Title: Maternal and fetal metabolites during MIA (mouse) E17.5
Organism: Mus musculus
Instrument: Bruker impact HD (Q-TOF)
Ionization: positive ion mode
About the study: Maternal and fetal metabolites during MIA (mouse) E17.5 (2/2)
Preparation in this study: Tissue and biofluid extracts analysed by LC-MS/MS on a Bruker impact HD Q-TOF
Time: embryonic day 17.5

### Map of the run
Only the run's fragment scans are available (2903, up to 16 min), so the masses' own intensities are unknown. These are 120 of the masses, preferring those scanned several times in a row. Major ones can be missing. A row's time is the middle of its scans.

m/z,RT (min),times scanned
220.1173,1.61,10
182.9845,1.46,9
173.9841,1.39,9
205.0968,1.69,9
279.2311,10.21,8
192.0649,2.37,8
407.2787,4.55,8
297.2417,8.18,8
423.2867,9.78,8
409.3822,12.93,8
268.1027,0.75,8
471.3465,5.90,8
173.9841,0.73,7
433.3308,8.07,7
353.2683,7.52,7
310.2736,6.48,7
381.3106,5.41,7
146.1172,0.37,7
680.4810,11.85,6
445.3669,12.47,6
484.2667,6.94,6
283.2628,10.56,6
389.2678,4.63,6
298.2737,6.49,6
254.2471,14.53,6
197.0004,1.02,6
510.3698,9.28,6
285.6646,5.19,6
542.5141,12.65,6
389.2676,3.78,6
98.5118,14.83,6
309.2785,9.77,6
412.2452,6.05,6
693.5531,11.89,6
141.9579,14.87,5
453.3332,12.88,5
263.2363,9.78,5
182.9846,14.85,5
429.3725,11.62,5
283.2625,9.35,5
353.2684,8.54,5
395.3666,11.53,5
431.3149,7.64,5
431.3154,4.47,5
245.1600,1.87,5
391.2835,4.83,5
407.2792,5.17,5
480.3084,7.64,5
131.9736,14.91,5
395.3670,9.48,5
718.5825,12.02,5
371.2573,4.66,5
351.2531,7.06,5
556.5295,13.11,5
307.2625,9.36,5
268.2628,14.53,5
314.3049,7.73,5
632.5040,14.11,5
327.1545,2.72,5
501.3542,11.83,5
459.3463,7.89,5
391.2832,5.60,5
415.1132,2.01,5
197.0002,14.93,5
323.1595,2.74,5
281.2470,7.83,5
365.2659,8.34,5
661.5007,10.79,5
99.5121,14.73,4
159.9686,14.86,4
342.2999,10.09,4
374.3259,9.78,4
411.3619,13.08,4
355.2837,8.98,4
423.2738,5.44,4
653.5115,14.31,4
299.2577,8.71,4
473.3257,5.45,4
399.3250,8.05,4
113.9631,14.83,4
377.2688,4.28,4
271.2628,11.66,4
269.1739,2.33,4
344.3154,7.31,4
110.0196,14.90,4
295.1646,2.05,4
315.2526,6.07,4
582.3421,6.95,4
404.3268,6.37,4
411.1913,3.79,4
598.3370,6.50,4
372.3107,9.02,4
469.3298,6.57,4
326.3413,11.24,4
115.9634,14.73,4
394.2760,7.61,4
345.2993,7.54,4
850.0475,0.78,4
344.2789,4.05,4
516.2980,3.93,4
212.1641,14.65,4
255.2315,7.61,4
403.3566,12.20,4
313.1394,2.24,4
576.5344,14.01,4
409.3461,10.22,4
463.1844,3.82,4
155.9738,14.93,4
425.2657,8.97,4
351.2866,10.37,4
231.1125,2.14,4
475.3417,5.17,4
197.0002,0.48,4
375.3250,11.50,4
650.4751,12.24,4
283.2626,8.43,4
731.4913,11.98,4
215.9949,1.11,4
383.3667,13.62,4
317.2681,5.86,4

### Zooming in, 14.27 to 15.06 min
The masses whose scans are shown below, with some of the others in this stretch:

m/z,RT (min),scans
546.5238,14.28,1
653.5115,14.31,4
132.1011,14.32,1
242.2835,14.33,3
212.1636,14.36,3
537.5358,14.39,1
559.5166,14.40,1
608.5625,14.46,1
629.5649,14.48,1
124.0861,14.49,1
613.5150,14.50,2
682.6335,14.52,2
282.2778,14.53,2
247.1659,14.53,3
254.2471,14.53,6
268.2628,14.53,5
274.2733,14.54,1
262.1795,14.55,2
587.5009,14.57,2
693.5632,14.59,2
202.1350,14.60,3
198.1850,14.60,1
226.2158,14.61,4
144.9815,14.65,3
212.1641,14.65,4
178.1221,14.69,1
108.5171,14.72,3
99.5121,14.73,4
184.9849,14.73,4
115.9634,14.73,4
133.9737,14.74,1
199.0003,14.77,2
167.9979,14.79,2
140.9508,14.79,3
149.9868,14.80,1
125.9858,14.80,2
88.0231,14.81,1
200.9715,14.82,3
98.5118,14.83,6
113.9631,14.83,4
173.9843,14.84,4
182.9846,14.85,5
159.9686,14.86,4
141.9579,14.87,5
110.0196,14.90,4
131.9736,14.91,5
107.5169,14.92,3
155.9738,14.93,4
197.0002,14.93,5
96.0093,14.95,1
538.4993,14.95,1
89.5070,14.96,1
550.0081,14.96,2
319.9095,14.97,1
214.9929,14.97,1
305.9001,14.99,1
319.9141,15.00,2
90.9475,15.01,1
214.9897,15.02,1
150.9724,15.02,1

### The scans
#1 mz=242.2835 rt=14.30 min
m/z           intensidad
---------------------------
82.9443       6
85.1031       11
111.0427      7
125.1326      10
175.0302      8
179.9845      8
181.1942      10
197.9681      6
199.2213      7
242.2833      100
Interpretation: Tentative composition C16H36N+.

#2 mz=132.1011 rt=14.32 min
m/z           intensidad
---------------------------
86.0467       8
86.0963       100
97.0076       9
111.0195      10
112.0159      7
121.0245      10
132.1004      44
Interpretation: Ion C6H14NO2+, likely [M+H]+ of C6H13NO2; structure open. Estimated probability 0.89. Class: Carboxylic acids and derivatives. A better scan would help confirm this.
Chance of each structure for C6H13NO2 [M+H]+: Leucine, CC(C)CC(N)C(=O)O, p=38%; Isoleucine, CCC(C)C(N)C(=O)O, p=8%; not listed, p=54%
Assigned peaks: 86.0963 C5H12N+ (CH2O2 lost); 132.1004 C6H14NO2+ precursor

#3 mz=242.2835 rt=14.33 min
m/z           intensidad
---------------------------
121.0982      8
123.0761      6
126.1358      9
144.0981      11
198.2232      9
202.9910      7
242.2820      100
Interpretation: Tentative composition C16H36N+.

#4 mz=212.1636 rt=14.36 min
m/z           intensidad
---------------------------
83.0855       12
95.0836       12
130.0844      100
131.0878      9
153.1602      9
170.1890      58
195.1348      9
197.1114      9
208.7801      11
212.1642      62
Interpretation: Tentative composition C12H22NO2+. A better scan would help confirm this.

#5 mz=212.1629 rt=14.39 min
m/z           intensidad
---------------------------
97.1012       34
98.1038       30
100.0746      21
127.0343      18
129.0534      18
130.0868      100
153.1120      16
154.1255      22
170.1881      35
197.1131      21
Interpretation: Tentative composition C12H22NO2+. A better scan would help confirm this.

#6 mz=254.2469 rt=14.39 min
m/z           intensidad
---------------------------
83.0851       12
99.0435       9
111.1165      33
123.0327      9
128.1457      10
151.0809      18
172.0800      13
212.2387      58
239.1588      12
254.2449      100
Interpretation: Fragments with one fitting formula: 111.1165 C8H15+, 83.0851 C6H11+.

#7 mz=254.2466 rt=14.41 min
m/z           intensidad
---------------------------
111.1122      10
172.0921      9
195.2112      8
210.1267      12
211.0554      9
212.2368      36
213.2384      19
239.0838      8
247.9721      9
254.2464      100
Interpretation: Tentative composition C16H32NO+. A better scan would help confirm this.

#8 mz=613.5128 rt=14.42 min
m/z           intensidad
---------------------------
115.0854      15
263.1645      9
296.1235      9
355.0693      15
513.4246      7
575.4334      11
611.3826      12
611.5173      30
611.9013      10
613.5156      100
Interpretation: Fragments with one fitting formula: 115.0854 C5H11N2O+.

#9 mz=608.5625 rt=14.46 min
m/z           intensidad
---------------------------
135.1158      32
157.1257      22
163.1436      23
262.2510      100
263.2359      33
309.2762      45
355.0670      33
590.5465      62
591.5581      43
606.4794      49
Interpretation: Fragments with one fitting formula: 163.1436 C7H19N2O2+, 135.1158 C10H15+.

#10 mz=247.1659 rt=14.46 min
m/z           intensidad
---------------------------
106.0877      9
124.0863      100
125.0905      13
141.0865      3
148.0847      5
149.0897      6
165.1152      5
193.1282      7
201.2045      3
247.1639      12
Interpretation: The ion is C12H19N6+. Estimated probability 0.97.
Assigned peaks: 124.0863 C6H10N3+; 247.1639 C12H19N6+ precursor

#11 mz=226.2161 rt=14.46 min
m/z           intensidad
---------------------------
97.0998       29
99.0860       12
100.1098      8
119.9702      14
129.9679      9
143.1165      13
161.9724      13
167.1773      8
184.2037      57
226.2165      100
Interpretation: Tentative composition C14H28NO+. A better scan would help confirm this.

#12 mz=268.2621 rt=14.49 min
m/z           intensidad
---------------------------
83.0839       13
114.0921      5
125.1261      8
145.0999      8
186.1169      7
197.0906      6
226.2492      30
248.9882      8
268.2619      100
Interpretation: The ion is C17H34NO+. A better scan would help confirm this.

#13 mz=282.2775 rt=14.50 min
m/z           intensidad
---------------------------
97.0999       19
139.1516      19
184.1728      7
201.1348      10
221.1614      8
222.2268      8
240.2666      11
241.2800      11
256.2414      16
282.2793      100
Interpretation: Tentative composition C18H36NO+. May be an in-source fragment.

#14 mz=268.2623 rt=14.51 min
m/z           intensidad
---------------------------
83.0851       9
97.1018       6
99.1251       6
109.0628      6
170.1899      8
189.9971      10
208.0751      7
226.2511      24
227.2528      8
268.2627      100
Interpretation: Tentative composition C17H34NO+.

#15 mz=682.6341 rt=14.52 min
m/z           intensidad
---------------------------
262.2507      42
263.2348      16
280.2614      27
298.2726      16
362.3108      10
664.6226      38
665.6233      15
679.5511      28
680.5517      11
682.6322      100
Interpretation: Ion C42H84NO5+, likely [M+H]+ of C42H83NO5; structure open.

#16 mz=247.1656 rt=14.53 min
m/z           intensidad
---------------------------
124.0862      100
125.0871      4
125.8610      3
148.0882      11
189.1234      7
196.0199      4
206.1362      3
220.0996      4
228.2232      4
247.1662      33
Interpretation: The ion is C12H19N6+. A better scan would help confirm this. Estimated probability 0.94.
Assigned peaks: 124.0862 C6H10N3+; 247.1662 C12H19N6+ precursor

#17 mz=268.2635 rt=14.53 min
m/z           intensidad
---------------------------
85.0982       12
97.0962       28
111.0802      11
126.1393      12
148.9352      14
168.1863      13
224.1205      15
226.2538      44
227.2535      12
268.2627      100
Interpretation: The ion is C17H34NO+. A better scan would help confirm this.

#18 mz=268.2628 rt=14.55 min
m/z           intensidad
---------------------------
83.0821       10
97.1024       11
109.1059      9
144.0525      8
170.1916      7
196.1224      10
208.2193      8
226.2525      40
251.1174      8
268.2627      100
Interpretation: Ion C17H34NO+, likely [M+H]+ of C17H33NO; structure open.

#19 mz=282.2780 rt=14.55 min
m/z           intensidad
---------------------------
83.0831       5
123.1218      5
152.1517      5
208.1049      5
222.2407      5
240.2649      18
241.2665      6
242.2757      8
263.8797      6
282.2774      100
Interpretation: Tentative composition C18H36NO+. May be an in-source fragment.

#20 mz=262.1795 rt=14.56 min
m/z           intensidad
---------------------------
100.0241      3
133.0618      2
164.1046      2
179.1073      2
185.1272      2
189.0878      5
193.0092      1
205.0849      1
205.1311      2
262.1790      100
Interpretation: The ion is C16H24NO2+. A better scan would help confirm this.

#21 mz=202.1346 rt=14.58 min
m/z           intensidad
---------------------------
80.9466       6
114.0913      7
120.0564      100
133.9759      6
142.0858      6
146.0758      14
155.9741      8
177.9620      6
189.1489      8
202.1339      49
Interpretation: Unknown.

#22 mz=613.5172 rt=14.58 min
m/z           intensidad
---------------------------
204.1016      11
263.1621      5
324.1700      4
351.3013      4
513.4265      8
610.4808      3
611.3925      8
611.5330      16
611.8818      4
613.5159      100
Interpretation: Tentative composition C40H69O4+.

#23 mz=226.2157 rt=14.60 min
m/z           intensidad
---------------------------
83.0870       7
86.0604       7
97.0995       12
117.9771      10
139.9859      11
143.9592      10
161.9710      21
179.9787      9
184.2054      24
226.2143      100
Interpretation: Tentative composition C14H28NO+.

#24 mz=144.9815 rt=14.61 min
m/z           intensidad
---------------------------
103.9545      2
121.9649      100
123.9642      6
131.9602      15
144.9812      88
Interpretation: Likely inorganic or metal-containing ion. Estimated probability 0.80.

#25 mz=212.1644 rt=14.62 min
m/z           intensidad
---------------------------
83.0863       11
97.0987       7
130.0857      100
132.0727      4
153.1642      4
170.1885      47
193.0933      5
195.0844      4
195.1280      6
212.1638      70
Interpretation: The ion is C12H22NO2+. A better scan would help confirm this. Estimated probability 0.97.
Chance of each structure for C12H21NO2 [M+H]+: 1-cyclohexylpiperidine-2-carboxylic acid, O=C(O)C1CCCCN1C1CCCCC1, p=22%; 1-(cyclohexylamino)cyclopentane-1-carboxylic acid, O=C(O)C1(NC2CCCCC2)CCCC1, p=18%; cyclohexyl piperidine-2-carboxylate, O=C(OC1CCCCC1)C1CCCCN1, p=4%; not listed, p=56%
Assigned peaks: 130.0857 C6H12NO2+ (C6H10 lost); 153.1642 C11H21+ (CHNO2 lost); 212.1638 C12H22NO2+ precursor

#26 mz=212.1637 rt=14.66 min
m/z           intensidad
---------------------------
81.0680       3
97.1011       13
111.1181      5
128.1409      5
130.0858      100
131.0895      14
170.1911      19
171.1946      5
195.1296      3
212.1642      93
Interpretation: Ion C12H22NO2+, likely [M+H]+ of C12H21NO2; structure open. A better scan would help confirm this. Estimated probability 0.81.
Chance of each structure for C12H21NO2 [M+H]+: 1-(cyclohexylamino)cyclopentane-1-carboxylic acid, O=C(O)C1(NC2CCCCC2)CCCC1, p=13%; cyclohexyl piperidine-2-carboxylate, O=C(OC1CCCCC1)C1CCCCN1, p=4%; cyclohexyl piperidine-1-carboxylate, O=C(OC1CCCCC1)N1CCCCC1, p=3%; not listed, p=80%
Assigned peaks: 97.1011 C7H13+; 130.0858 C6H12NO2+ (C6H10 lost); 212.1642 C12H22NO2+ precursor

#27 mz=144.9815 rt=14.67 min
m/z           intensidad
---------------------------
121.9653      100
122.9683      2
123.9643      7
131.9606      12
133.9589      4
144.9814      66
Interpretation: Likely inorganic or metal-containing ion. Estimated probability 0.80.

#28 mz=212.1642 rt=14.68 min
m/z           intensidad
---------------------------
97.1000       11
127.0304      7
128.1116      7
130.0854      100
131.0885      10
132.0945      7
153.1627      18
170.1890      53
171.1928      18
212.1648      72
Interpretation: The ion is C12H22NO2+. A better scan would help confirm this. Estimated probability 0.97.
Chance of each structure for C12H21NO2 [M+H]+: 1-cyclohexylpiperidine-2-carboxylic acid, O=C(O)C1CCCCN1C1CCCCC1, p=22%; 1-(cyclohexylamino)cyclopentane-1-carboxylic acid, O=C(O)C1(NC2CCCCC2)CCCC1, p=18%; cyclohexyl piperidine-2-carboxylate, O=C(OC1CCCCC1)C1CCCCN1, p=4%; not listed, p=56%
Assigned peaks: 97.1000 C7H13+; 130.0854 C6H12NO2+ (C6H10 lost); 153.1627 C11H21+ (CHNO2 lost); 212.1648 C12H22NO2+ precursor

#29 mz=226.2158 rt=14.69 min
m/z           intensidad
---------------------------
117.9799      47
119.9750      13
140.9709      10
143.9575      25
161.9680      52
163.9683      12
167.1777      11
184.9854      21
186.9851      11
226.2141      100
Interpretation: Unassigned.

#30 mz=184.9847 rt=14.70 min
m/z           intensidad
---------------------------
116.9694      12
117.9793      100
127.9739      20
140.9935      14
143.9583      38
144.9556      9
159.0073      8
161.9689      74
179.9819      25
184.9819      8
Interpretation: Likely inorganic or metal-containing ion. Estimated probability 0.80.

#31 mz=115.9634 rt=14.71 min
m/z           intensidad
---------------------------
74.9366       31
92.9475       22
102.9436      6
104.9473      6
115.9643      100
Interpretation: Likely inorganic or metal-containing ion. Estimated probability 0.80.

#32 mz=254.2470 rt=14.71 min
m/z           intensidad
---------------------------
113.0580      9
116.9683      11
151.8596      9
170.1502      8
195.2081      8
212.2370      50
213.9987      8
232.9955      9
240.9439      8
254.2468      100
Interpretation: Tentative composition C16H32NO+. A better scan would help confirm this.

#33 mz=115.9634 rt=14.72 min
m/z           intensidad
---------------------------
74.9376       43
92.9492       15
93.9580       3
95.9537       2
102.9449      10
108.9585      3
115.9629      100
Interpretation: Likely inorganic or metal-containing ion. Estimated probability 0.80.

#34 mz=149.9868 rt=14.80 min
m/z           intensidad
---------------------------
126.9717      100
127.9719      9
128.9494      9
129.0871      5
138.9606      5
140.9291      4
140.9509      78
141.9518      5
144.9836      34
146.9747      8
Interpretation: Likely inorganic or metal-containing ion. Estimated probability 0.80.

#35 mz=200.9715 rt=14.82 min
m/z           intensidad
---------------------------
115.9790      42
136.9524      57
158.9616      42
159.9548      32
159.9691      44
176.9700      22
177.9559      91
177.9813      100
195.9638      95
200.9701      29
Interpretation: Tentative composition C9H3ClNaO2+. Some main peaks are unassigned, so the spectrum may be mixed.

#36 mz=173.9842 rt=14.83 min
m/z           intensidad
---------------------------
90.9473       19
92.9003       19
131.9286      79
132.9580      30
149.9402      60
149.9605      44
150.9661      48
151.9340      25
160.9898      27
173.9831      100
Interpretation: Likely inorganic or metal-containing ion. Estimated probability 0.65.

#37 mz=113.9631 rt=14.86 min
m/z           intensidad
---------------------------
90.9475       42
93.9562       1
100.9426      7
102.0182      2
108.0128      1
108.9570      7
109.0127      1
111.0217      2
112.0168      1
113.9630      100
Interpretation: Likely inorganic or metal-containing ion. Estimated probability 0.80.

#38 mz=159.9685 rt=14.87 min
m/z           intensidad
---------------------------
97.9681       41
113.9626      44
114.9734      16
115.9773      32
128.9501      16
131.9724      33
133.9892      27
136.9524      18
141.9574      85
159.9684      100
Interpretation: Likely inorganic or metal-containing ion. Estimated probability 0.65.

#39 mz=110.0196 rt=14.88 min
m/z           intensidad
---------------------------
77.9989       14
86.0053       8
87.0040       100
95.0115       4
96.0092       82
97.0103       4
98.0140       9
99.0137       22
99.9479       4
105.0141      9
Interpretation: Likely inorganic or metal-containing ion. A better scan would help confirm this. Estimated probability 0.80.

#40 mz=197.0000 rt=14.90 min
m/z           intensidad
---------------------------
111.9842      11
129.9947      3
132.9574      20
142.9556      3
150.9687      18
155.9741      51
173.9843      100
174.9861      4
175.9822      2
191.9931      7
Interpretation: Likely inorganic or metal-containing ion. Estimated probability 0.80.

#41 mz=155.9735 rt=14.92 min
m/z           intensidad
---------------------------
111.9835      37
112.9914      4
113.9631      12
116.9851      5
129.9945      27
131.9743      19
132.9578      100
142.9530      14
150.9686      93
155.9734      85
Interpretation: Likely inorganic or metal-containing ion. Estimated probability 0.80.

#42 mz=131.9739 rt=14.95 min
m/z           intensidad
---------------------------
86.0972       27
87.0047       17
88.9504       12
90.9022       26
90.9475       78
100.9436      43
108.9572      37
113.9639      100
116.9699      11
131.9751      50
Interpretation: Likely inorganic or metal-containing ion. Estimated probability 0.80.

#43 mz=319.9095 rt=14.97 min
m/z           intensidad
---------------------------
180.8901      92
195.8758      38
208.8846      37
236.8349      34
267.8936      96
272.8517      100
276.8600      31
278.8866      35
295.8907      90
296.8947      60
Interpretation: Likely inorganic or metal-containing ion. Estimated probability 0.65.

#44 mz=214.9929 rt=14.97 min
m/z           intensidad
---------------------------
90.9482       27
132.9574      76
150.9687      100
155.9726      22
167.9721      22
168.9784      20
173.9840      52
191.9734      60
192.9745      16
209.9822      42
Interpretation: Likely inorganic or metal-containing ion. Estimated probability 0.80.

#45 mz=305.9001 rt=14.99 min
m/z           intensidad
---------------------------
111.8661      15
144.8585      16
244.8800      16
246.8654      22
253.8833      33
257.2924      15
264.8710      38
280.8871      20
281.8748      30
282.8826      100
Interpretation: Likely inorganic or metal-containing ion. Estimated probability 0.65.

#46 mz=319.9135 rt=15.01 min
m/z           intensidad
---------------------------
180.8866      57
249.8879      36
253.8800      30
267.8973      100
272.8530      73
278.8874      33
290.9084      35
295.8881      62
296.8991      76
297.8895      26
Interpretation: Likely inorganic or metal-containing ion. Estimated probability 0.65.

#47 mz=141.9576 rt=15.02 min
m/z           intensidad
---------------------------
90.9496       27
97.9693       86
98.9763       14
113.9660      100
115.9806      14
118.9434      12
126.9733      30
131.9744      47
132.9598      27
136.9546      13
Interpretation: Likely inorganic or metal-containing ion. Estimated probability 0.80.

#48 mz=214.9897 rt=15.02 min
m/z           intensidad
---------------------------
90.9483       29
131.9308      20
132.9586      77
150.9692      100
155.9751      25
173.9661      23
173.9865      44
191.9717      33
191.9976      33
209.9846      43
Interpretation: Likely inorganic or metal-containing ion. Estimated probability 0.80.

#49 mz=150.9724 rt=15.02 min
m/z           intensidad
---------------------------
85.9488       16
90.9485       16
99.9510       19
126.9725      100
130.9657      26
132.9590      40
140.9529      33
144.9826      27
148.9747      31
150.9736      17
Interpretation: Likely inorganic or metal-containing ion. Estimated probability 0.65.

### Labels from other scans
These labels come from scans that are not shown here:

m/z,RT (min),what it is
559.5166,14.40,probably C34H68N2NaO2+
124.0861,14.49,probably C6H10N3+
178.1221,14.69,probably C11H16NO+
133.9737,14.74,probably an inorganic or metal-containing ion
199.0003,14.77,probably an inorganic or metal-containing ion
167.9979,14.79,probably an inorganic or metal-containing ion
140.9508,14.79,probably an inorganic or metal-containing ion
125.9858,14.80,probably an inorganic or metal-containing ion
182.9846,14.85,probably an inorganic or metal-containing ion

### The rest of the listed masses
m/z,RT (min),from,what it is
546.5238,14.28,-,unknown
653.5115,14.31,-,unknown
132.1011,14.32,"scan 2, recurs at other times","probably C6H13NO2 [M+H]+ (perhaps background, or a peak's tail)"
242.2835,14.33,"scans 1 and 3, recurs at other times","tentatively C16H36N+ (perhaps background, or a peak's tail)"
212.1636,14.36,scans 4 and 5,tentatively C12H22NO2+
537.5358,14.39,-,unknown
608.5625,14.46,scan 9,unknown
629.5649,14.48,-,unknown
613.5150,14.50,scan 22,tentatively C40H69O4+
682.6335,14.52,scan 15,probably C42H83NO5 [M+H]+
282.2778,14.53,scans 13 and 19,tentatively C18H36NO+
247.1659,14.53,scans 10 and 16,C12H19N6+
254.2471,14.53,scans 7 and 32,tentatively C16H32NO+
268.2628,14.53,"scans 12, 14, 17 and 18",probably C17H33NO [M+H]+
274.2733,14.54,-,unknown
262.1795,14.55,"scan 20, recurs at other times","probably C16H24NO2+ (perhaps background, or a peak's tail)"
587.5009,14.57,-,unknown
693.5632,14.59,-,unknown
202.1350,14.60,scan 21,unknown
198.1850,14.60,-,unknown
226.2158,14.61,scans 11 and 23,tentatively C14H28NO+
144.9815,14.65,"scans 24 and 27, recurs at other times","probably an inorganic or metal-containing ion (perhaps background, or a peak's tail)"
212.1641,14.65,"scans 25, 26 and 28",probably C12H21NO2 [M+H]+
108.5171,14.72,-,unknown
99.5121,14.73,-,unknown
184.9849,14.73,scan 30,probably an inorganic or metal-containing ion
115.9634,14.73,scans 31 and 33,probably an inorganic or metal-containing ion
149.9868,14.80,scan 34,probably an inorganic or metal-containing ion
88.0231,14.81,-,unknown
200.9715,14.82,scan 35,tentatively C9H3ClNaO2+ (the spectrum may be mixed)
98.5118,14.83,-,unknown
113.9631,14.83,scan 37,probably an inorganic or metal-containing ion
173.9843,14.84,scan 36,probably an inorganic or metal-containing ion
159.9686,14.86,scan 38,probably an inorganic or metal-containing ion
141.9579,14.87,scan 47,probably an inorganic or metal-containing ion
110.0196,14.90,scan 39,probably an inorganic or metal-containing ion
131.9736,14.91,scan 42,probably an inorganic or metal-containing ion
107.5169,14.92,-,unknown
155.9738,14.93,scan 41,probably an inorganic or metal-containing ion
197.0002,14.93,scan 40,probably an inorganic or metal-containing ion
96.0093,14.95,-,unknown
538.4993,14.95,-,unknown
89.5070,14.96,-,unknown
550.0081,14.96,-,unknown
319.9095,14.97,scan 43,probably an inorganic or metal-containing ion
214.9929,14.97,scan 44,probably an inorganic or metal-containing ion
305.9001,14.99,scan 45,probably an inorganic or metal-containing ion
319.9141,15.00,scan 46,probably an inorganic or metal-containing ion
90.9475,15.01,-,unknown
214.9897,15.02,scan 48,probably an inorganic or metal-containing ion
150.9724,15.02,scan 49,probably an inorganic or metal-containing ion